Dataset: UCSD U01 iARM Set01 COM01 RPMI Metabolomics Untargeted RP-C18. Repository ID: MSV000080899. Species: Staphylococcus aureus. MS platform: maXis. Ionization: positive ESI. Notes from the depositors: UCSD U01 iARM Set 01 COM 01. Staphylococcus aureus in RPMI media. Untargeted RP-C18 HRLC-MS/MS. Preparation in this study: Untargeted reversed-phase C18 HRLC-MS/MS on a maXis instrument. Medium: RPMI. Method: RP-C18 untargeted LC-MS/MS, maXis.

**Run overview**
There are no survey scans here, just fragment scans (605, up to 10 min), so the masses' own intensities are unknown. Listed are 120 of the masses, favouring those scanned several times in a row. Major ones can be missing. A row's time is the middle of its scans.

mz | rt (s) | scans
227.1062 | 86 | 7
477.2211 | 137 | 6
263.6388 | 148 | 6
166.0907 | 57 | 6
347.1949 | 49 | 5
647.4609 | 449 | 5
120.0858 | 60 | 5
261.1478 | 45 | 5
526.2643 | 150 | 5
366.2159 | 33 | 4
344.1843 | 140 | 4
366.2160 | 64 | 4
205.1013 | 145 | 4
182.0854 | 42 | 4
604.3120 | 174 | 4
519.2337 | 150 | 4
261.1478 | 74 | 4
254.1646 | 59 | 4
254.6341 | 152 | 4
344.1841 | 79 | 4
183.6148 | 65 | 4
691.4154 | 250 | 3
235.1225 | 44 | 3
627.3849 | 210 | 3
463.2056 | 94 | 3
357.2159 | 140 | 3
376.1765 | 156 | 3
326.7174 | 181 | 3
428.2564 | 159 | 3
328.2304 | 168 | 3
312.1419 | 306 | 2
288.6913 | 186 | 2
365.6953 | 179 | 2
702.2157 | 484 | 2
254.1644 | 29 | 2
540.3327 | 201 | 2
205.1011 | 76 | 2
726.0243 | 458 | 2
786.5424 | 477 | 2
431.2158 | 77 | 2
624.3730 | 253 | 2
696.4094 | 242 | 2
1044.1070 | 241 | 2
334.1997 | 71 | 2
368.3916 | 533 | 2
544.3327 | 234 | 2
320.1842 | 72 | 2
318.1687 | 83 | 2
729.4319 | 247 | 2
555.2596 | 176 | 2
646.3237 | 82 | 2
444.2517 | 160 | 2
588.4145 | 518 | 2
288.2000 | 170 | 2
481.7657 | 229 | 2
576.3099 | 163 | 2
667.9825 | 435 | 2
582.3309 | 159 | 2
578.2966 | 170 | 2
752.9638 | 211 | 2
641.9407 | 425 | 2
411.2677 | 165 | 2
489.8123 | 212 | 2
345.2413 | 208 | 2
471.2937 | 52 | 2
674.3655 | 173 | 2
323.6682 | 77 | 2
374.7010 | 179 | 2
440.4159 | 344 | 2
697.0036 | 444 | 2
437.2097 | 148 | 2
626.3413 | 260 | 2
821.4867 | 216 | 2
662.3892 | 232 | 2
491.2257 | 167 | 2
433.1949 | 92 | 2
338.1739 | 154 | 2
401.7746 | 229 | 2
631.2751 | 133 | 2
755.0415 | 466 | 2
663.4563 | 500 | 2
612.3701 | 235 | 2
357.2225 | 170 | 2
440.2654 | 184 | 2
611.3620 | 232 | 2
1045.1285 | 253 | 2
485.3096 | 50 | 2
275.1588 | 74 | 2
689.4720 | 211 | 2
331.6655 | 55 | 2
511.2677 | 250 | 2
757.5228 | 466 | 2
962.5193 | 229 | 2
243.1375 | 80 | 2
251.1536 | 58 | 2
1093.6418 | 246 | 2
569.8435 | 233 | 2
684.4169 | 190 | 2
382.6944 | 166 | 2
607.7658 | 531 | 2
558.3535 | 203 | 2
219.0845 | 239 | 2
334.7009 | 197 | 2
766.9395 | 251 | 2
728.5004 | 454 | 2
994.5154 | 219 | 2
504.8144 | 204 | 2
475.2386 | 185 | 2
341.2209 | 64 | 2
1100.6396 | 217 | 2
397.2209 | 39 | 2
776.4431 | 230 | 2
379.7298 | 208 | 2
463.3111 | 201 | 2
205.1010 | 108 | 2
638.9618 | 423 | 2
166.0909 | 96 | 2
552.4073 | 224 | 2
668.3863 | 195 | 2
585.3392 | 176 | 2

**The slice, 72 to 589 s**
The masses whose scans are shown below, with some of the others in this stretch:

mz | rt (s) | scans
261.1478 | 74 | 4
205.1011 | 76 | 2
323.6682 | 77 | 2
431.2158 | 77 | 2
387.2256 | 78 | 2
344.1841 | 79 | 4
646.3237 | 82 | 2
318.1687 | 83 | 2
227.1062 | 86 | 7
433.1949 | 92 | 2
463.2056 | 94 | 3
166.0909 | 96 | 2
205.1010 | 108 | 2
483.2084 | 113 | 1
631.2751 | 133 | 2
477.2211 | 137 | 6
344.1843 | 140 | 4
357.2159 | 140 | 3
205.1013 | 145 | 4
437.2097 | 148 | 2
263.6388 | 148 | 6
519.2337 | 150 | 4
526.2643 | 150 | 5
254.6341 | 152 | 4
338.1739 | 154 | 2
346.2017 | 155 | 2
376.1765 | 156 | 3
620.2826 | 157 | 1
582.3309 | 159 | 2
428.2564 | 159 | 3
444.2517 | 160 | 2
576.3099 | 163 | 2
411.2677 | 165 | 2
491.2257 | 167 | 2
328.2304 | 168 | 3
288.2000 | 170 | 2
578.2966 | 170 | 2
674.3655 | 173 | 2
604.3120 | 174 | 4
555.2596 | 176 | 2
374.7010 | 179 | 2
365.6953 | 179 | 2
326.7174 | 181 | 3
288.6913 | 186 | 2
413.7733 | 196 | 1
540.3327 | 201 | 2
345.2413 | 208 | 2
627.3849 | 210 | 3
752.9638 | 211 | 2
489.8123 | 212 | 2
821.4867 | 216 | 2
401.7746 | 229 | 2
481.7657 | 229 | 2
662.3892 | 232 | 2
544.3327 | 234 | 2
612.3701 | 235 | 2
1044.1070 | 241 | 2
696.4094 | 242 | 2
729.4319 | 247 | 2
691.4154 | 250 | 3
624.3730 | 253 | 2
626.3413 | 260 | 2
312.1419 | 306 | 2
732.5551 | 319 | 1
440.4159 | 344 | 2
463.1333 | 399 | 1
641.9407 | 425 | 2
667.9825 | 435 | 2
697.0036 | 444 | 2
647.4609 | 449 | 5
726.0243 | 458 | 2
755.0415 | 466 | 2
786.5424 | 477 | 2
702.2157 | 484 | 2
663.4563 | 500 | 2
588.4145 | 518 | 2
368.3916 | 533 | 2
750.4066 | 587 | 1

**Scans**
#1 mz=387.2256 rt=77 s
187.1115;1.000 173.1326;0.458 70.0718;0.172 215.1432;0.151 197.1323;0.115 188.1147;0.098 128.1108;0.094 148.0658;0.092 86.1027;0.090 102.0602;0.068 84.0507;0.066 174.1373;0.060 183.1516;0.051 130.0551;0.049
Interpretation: Tentative composition C17H31N4O6+. This spectrum alone may not be enough to confirm it.
Fragment ions:
- 173.1326 C13H17+
- 187.1115 C13H15O+
- 197.1323 C15H17+
- 215.1432 C15H19O+

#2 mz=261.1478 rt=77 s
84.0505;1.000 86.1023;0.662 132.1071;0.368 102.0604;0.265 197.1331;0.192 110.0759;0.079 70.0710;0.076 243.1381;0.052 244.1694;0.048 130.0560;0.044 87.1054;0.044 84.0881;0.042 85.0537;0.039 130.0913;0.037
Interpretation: Tentative composition C11H21N2O5+. This spectrum alone may not be enough to confirm it. Some main peaks are unassigned, so the spectrum may be mixed.

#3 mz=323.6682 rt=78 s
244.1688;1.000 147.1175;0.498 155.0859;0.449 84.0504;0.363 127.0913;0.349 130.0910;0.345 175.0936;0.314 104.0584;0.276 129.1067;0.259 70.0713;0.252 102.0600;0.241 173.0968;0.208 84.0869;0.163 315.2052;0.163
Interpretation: No formula scored well. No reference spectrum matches.

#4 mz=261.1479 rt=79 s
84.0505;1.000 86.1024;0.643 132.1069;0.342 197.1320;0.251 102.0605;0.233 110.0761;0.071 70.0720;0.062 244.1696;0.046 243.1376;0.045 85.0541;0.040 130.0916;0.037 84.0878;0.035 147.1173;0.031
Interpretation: Tentative composition C11H21N2O5+. This spectrum alone may not be enough to confirm it. Some main peaks are unassigned, so the spectrum may be mixed.

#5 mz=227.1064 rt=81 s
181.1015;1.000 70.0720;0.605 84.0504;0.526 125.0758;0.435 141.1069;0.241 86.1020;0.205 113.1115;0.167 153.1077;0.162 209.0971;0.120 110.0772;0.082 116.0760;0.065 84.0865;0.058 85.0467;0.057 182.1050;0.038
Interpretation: Neutral losses: H2O to 209.0971, CH2O2 to 181.1015, C3H2O3 to 141.1069. No formula scored well. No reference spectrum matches.

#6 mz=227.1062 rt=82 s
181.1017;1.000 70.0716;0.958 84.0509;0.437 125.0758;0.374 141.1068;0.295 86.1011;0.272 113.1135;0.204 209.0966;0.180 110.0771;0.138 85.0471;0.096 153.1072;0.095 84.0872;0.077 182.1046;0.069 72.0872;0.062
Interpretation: Neutral losses: H2O to 209.0966, CH2O2 to 181.1017, C3H2O3 to 141.1068. No formula scored well. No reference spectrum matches.

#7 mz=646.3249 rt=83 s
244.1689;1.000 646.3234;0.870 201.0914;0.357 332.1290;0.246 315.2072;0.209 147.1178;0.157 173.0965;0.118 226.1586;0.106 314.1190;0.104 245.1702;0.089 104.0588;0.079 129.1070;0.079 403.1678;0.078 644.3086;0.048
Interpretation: Likely CSCCC(NC(=O)C(C)NC(=O)C(N)CCC(=O)O)C(=O)NC(C)C(=O)N1CCCC1C(=O)NC(CCCCN)C(=O)O or a close isomer (C27H47N7O9S, [M+H]+). Likely class: Polypeptides.
Fragment ions:
- 147.1178 C11H15+
- 173.0965 C12H13O+
- 226.1586 C16H20N+
- 244.1689 C16H22NO+
- 646.3234 precursor

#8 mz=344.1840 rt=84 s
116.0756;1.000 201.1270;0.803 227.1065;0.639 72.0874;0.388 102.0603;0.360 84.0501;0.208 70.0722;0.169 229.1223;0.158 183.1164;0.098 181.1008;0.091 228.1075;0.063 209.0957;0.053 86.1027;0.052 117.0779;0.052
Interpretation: Tentative composition C15H26N3O6+. Some main peaks are unassigned, so the spectrum may be mixed.

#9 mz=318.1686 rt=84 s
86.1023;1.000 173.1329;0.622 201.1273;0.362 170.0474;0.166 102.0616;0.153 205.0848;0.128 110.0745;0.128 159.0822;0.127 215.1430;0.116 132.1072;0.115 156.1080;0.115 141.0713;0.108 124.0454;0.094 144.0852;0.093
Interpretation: Tentative composition C13H24N3O6+. This spectrum alone may not be enough to confirm it. Some main peaks are unassigned, so the spectrum may be mixed.

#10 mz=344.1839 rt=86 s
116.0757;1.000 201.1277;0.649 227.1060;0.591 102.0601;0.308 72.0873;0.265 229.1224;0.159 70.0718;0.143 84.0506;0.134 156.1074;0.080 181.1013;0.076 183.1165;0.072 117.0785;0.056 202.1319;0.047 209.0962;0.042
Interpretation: Tentative composition C15H26N3O6+. Some main peaks are unassigned, so the spectrum may be mixed.

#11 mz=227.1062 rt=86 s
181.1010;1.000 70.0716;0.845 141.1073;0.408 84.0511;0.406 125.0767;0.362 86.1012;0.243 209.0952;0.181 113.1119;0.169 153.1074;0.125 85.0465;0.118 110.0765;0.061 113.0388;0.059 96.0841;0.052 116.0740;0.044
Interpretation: Neutral losses: H2O to 209.0952, CH2O2 to 181.1010. No formula scored well. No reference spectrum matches.

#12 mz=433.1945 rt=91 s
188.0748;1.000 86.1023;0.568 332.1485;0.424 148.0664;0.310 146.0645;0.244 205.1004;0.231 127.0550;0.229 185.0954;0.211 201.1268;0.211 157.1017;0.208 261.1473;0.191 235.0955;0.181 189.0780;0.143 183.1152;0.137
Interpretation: Small ions: 157.1017 C12H13+, 127.0550 C10H7+. No formula scored well. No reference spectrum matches.

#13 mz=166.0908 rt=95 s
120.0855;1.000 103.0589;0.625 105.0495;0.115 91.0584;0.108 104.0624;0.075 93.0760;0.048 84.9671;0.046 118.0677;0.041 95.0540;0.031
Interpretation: Neutral losses: CH2O2 to 120.0855, C2H5NO2 to 91.0584. Candidate ion formulas, none certain: C6H16NO2S+ 0.55. The first would be C6H15NO2S as [M+H]+. Under C6H16NO2S+: peaks explained: 120.0855 C5H14NS+, 118.0677 C5H12NS+, 103.0589 C5H11S+, 91.0584 C4H11S+. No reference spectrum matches.

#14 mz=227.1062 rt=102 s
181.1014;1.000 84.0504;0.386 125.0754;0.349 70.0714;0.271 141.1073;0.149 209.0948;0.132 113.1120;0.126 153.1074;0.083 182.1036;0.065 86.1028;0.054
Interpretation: Neutral losses: H2O to 209.0948, CH2O2 to 181.1014. No formula scored well. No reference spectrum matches.

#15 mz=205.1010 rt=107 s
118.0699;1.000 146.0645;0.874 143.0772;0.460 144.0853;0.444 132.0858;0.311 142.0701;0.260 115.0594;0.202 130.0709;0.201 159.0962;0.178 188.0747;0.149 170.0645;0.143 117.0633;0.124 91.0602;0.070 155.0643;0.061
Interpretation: Precursor ion composition C8H17N2O2S+; no structure assigned.
Fragment ions:
- 115.0594 C6H11S+ loss of C2H6N2O2
- 118.0699 C5H12NS+ loss of C3H5NO2
- 132.0858 C6H14NS+ loss of C2H3NO2
- 142.0701 C7H12NS+ loss of CH5NO2
- 144.0853 C7H14NS+ loss of CH3NO2
- 146.0645 C6H12NOS+ loss of C2H5NO
- 155.0643 C7H11N2S+
- 159.0962 C7H15N2S+ loss of CH2O2
- 170.0645 C8H12NOS+ loss of H2O + NH3
- 188.0747 C8H14NO2S+ loss of NH3

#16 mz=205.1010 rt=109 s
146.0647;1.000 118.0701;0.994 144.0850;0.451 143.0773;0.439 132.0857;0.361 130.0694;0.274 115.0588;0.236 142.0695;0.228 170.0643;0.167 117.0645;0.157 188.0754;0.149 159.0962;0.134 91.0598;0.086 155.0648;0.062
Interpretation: Neutral losses: NH3 to 188.0754, H2O + NH3 to 170.0643, CH2O2 to 159.0962, C2H5NO2 to 130.0694. Candidate ion formulas, none certain: C8H17N2O2S+ 0.90. The first would be C8H16N2O2S as [M+H]+. Under C8H17N2O2S+: fragment formulas: 188.0754 C8H14NO2S+, 170.0643 C8H12NOS+, 159.0962 C7H15N2S+, 155.0648 C7H11N2S+, 146.0647 C6H12NOS+, 144.0850 C7H14NS+, 142.0695 C7H12NS+, 132.0857 C6H14NS+, 130.0694 C6H12NS+, 118.0701 C5H12NS+, 117.0645 C4H9N2O2+, 115.0588 C6H11S+. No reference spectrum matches.

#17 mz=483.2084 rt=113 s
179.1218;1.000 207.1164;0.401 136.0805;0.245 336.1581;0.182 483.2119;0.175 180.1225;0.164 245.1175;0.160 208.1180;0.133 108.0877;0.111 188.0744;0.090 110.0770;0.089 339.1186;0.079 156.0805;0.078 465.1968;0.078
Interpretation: C23H25F2N8O2+ fits the precursor's mass; [M+H]+ of C23H24F2N8O2. Structure not assigned.
Fragment ions:
- 110.0770 C4H10F2N+
- 179.1218 C12H16F+
- 188.0744 C6H8F2N5+
- 465.1968 C23H23F2N8O+ loss of H2O
- 483.2119 precursor

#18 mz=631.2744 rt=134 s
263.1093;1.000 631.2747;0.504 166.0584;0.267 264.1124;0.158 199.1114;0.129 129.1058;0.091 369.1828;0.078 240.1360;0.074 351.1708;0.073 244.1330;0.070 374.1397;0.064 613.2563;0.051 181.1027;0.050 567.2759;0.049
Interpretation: C26H43N6O10S+; most likely C26H42N6O10S as [M+H]+. No structure assigned. Likely class: Polypeptides.
Fragment ions:
- 199.1114 C14H15O+
- 244.1330 C15H18NO2+
- 631.2747 precursor
Chance of each structure for C26H42N6O10S [M+H]+:
- CS(=O)CCC(NC(=O)C1CCCN1C(=O)C(CCC(=O)O)NC(=O)C(CCCCN)NC(=O)C1CCC(=O)N1)C(=O)O (in silico) 23%
- not listed 77%

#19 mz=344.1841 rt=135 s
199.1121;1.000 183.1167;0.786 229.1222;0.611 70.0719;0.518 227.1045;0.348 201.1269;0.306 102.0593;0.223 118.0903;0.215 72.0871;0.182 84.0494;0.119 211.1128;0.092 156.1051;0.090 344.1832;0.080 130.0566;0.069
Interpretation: Tentative composition C15H26N3O6+. This spectrum alone may not be enough to confirm it.
Fragment ions:
- 183.1167 C14H15+
- 199.1121 C14H15O+
- 201.1269 C14H17O+
- 227.1045 C10H15N2O4+
- 344.1832 precursor
Chance of each structure for C15H25N3O6 [M+H]+:
- Val-Glu-Pro, CC(C)C(N)C(=O)NC(CCC(=O)O)C(=O)N1CCCC1C(=O)O 40%
- Glu-Val-Pro, CC(C)C(NC(=O)C(N)CCC(=O)O)C(=O)N1CCCC1C(=O)O 4%
- not listed 56%

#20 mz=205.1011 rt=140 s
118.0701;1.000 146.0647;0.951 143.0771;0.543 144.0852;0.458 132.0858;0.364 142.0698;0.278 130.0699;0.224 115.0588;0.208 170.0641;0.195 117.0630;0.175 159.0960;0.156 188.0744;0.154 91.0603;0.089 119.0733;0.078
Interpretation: Neutral losses: NH3 to 188.0744, H2O + NH3 to 170.0641, CH2O2 to 159.0960, C2H5NO2 to 130.0699. Candidate ion formulas, none certain: C8H17N2O2S+ 0.90. The first would be C8H16N2O2S as [M+H]+. Under C8H17N2O2S+: fragments: 188.0744 C8H14NO2S+, 170.0641 C8H12NOS+, 159.0960 C7H15N2S+, 146.0647 C6H12NOS+, 144.0852 C7H14NS+, 142.0698 C7H12NS+, 132.0858 C6H14NS+, 130.0699 C6H12NS+, 118.0701 C5H12NS+, 115.0588 C6H11S+. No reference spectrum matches.

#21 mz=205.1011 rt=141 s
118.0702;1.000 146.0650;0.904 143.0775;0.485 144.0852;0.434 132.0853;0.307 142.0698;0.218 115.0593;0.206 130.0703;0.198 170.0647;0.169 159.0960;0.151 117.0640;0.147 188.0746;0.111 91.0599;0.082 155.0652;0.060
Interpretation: Neutral losses: NH3 to 188.0746, H2O + NH3 to 170.0647, CH2O2 to 159.0960. Candidate ion formulas, none certain: C8H17N2O2S+ 0.87. The first would be C8H16N2O2S as [M+H]+. Under C8H17N2O2S+: assigned product ions: 188.0746 C8H14NO2S+, 170.0647 C8H12NOS+, 159.0960 C7H15N2S+, 155.0652 C7H11N2S+, 146.0650 C6H12NOS+, 144.0852 C7H14NS+, 142.0698 C7H12NS+, 132.0853 C6H14NS+, 130.0703 C6H12NS+, 118.0702 C5H12NS+, 115.0593 C6H11S+. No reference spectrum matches.

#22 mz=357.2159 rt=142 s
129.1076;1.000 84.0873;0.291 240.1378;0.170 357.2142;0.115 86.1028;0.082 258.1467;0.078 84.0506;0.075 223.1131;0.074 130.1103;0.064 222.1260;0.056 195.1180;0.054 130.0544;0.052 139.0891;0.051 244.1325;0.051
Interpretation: Tentative composition C16H29N4O5+. This spectrum alone may not be enough to confirm it. Some main peaks are unassigned, so the spectrum may be mixed.

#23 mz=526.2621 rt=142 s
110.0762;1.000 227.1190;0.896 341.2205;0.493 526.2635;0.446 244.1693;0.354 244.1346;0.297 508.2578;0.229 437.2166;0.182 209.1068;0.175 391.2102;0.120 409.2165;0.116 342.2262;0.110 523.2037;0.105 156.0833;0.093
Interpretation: Ion formula C22H36N7O8+; adduct and structure open. Likely class: Polypeptides. This scan alone may not settle the call.
Fragment ions:
- 209.1068 C14H13N2+
- 227.1190 C14H15N2O+
- 244.1693 C16H22NO+
- 437.2166 C19H29N6O6+ loss of C3H7NO2
- 526.2635 precursor

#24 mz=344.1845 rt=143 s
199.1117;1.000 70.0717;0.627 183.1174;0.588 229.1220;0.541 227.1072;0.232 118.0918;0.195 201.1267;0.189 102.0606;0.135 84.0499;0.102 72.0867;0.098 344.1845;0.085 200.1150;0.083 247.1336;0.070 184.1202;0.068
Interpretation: Tentative composition C15H26N3O6+. This spectrum alone may not be enough to confirm it.
Fragment ions:
- 183.1174 C14H15+
- 199.1117 C14H15O+
- 201.1267 C14H17O+
- 344.1845 precursor
Chance of each structure for C15H25N3O6 [M+H]+:
- Val-Glu-Pro, CC(C)C(N)C(=O)NC(CCC(=O)O)C(=O)N1CCCC1C(=O)O 45%
- Glu-Val-Pro, CC(C)C(NC(=O)C(N)CCC(=O)O)C(=O)N1CCCC1C(=O)O 5%
- not listed 50%

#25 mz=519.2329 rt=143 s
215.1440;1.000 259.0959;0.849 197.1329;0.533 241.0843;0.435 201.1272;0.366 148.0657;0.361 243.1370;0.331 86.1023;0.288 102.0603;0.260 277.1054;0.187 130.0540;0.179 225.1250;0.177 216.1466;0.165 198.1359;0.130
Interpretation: C21H35N4O11+; most likely C21H34N4O11 as [M+H]+. No structure assigned. Likely class: Polypeptides. This scan alone may not settle the call.
Fragment ions:
- 197.1329 C15H17+
- 201.1272 C14H17O+
- 215.1440 C15H19O+
- 225.1250 C11H17N2O3+
- 243.1370 C16H19O2+
Chance of each structure for C21H34N4O11 [M+H]+:
- CC(C)CC(NC(=O)C(N)CCC(=O)O)C(=O)NC(CCC(=O)O)C(=O)NC(CCC(=O)O)C(=O)O (in silico) 13%
- not listed 87%

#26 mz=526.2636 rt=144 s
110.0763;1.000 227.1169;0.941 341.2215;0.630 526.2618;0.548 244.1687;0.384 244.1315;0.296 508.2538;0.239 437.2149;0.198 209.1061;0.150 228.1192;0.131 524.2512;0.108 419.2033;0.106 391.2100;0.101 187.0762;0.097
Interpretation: Ion formula C22H36N7O8+; adduct and structure open. Likely class: Polypeptides. This scan alone may not settle the call.
Fragment ions:
- 187.0762 C12H11O2+
- 209.1061 C14H13N2+
- 227.1169 C14H15N2O+
- 244.1687 C16H22NO+
- 419.2033 C19H27N6O5+
- 437.2149 C19H29N6O6+ loss of C3H7NO2
- 508.2538 C22H34N7O7+ loss of H2O
- 526.2618 precursor

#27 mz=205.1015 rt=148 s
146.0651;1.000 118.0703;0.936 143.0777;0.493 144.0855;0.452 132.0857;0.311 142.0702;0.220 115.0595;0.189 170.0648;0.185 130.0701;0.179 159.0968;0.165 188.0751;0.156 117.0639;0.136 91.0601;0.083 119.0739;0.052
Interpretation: Neutral losses: NH3 to 188.0751, H2O + NH3 to 170.0648, CH2O2 to 159.0968, C2H5NO2 to 130.0701. Candidate ion formulas, none certain: C8H17N2O2S+ 0.90. The first would be C8H16N2O2S as [M+H]+. Under C8H17N2O2S+: fragments: 188.0751 C8H14NO2S+, 170.0648 C8H12NOS+, 159.0968 C7H15N2S+, 146.0651 C6H12NOS+, 144.0855 C7H14NS+, 142.0702 C7H12NS+, 132.0857 C6H14NS+, 130.0701 C6H12NS+, 118.0703 C5H12NS+. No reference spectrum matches.

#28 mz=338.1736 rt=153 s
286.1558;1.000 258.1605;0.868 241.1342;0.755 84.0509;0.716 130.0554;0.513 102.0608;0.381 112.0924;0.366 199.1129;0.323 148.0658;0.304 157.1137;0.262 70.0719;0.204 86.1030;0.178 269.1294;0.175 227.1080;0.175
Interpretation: Candidate ion formulas, none certain: C14H29NO6P+ 0.28. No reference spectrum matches.

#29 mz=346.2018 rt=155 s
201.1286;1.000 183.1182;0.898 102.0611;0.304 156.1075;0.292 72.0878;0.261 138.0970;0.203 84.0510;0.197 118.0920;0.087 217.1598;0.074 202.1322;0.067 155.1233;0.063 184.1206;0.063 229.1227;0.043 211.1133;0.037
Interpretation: Tentative composition C15H28N3O6+. This spectrum alone may not be enough to confirm it.
Fragment ions:
- 183.1182 C14H15+
- 201.1286 C14H17O+
Chance of each structure for C15H27N3O6 [M+H]+:
- Leu-Val-Asp, CC(C)CC(N)C(=O)NC(C(=O)NC(CC(=O)O)C(=O)O)C(C)C 24%
- Ile-Val-Asp, CCC(C)C(N)C(=O)NC(C(=O)NC(CC(=O)O)C(=O)O)C(C)C 6%
- not listed 70%

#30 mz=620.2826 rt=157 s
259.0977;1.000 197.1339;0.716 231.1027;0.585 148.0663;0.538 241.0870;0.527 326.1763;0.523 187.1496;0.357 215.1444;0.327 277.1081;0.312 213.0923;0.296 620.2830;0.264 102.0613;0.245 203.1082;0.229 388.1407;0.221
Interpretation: Tentative composition C25H42N5O13+. This scan alone may not settle the call.
Fragment ions:
- 187.1496 C14H19+
- 197.1339 C15H17+
- 203.1082 C13H15O2+
- 213.0923 C14H13O2+
- 215.1444 C15H19O+
- 231.1027 C14H15O3+
- 241.0870 C15H13O3+
- 326.1763 C20H24NO3+
- 620.2830 precursor

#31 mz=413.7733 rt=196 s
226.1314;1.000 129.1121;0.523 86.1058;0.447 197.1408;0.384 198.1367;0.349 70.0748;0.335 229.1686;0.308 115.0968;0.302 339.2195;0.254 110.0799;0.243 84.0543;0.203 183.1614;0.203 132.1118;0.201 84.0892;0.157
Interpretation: Small ions: 132.1118 C5H14N3O+, 129.1121 C5H13N4+, 84.0543 C3H6N3+. No formula scored well. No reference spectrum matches.

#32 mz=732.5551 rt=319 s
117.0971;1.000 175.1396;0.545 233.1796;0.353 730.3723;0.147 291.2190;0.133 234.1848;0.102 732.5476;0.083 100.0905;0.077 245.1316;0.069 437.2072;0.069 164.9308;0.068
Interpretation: Tentative composition C36H78NO13+. This scan alone may not settle the call. Some main peaks are unassigned, so the spectrum may be mixed.

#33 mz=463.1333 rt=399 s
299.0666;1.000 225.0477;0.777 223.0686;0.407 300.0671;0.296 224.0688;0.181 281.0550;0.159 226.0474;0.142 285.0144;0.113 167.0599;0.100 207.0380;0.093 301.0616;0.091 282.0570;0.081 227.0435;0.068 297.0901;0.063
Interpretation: Ion formula C23H22F3N2O3S+; adduct and structure open.
Fragment ions:
- 167.0599 C11H7N2+

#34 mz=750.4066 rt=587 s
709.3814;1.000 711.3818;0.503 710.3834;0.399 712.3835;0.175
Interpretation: Candidate ion formulas, none certain: C39H60NO13+ 0.15. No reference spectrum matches.

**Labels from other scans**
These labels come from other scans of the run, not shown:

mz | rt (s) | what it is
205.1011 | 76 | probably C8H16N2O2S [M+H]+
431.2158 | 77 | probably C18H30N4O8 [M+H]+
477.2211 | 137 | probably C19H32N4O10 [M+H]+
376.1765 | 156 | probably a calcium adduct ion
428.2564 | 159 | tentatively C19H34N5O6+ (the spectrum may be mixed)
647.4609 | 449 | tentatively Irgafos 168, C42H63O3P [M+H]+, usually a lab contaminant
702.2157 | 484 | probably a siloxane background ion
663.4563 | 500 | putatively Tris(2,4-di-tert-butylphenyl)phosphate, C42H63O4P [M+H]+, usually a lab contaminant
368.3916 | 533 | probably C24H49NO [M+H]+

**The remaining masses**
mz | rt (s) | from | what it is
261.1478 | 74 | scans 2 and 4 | tentatively C11H21N2O5+ (the spectrum may be mixed)
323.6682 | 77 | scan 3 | unknown
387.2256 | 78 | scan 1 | tentatively C17H31N4O6+
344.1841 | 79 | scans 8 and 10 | tentatively C15H26N3O6+ (the spectrum may be mixed)
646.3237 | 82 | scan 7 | likely CSCCC(NC(=O)C(C)NC(=O)C(N)CCC(=O)O)C(=O)NC(C)C(=O)N1CCCC1C(=O)NC(CCCCN)C(=O)O or an isomer, C27H47N7O9S [M+H]+
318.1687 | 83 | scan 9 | tentatively C13H24N3O6+ (the spectrum may be mixed)
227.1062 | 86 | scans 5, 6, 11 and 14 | unknown
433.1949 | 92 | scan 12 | unknown
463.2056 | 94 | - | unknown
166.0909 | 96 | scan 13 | unknown
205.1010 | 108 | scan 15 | C8H17N2O2S+
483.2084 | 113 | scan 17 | probably C23H24F2N8O2 [M+H]+
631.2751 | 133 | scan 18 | probably C26H42N6O10S [M+H]+
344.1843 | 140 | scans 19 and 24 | tentatively C15H26N3O6+
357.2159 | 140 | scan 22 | tentatively C16H29N4O5+ (the spectrum may be mixed)
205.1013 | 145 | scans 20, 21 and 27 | unknown
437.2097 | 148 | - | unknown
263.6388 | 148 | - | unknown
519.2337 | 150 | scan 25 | probably C21H34N4O11 [M+H]+
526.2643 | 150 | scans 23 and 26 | probably C22H36N7O8+
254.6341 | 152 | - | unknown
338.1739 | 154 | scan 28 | unknown
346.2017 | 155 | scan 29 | tentatively C15H28N3O6+
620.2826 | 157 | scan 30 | tentatively C25H42N5O13+
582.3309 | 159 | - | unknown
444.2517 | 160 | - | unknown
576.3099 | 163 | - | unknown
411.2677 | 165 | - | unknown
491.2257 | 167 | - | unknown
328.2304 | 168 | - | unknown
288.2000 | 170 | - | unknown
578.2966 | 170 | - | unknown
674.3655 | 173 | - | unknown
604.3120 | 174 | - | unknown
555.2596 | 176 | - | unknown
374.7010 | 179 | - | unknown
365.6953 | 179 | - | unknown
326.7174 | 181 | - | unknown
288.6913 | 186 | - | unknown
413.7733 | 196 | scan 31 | unknown
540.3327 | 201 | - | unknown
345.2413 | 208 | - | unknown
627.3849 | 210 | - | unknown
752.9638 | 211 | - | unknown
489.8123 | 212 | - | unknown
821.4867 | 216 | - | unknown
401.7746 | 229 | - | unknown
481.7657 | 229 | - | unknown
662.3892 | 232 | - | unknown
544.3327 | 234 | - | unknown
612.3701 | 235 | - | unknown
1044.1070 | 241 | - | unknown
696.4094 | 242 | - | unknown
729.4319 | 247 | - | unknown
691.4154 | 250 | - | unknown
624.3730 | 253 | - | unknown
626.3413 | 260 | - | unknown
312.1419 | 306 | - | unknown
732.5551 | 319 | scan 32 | tentatively C36H78NO13+ (the spectrum may be mixed)
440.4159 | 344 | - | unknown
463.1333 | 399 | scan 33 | C23H22F3N2O3S+
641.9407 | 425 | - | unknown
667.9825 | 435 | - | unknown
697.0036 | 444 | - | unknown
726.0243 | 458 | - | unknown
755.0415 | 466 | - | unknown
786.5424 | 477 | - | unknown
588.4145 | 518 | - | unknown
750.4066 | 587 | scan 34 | unknown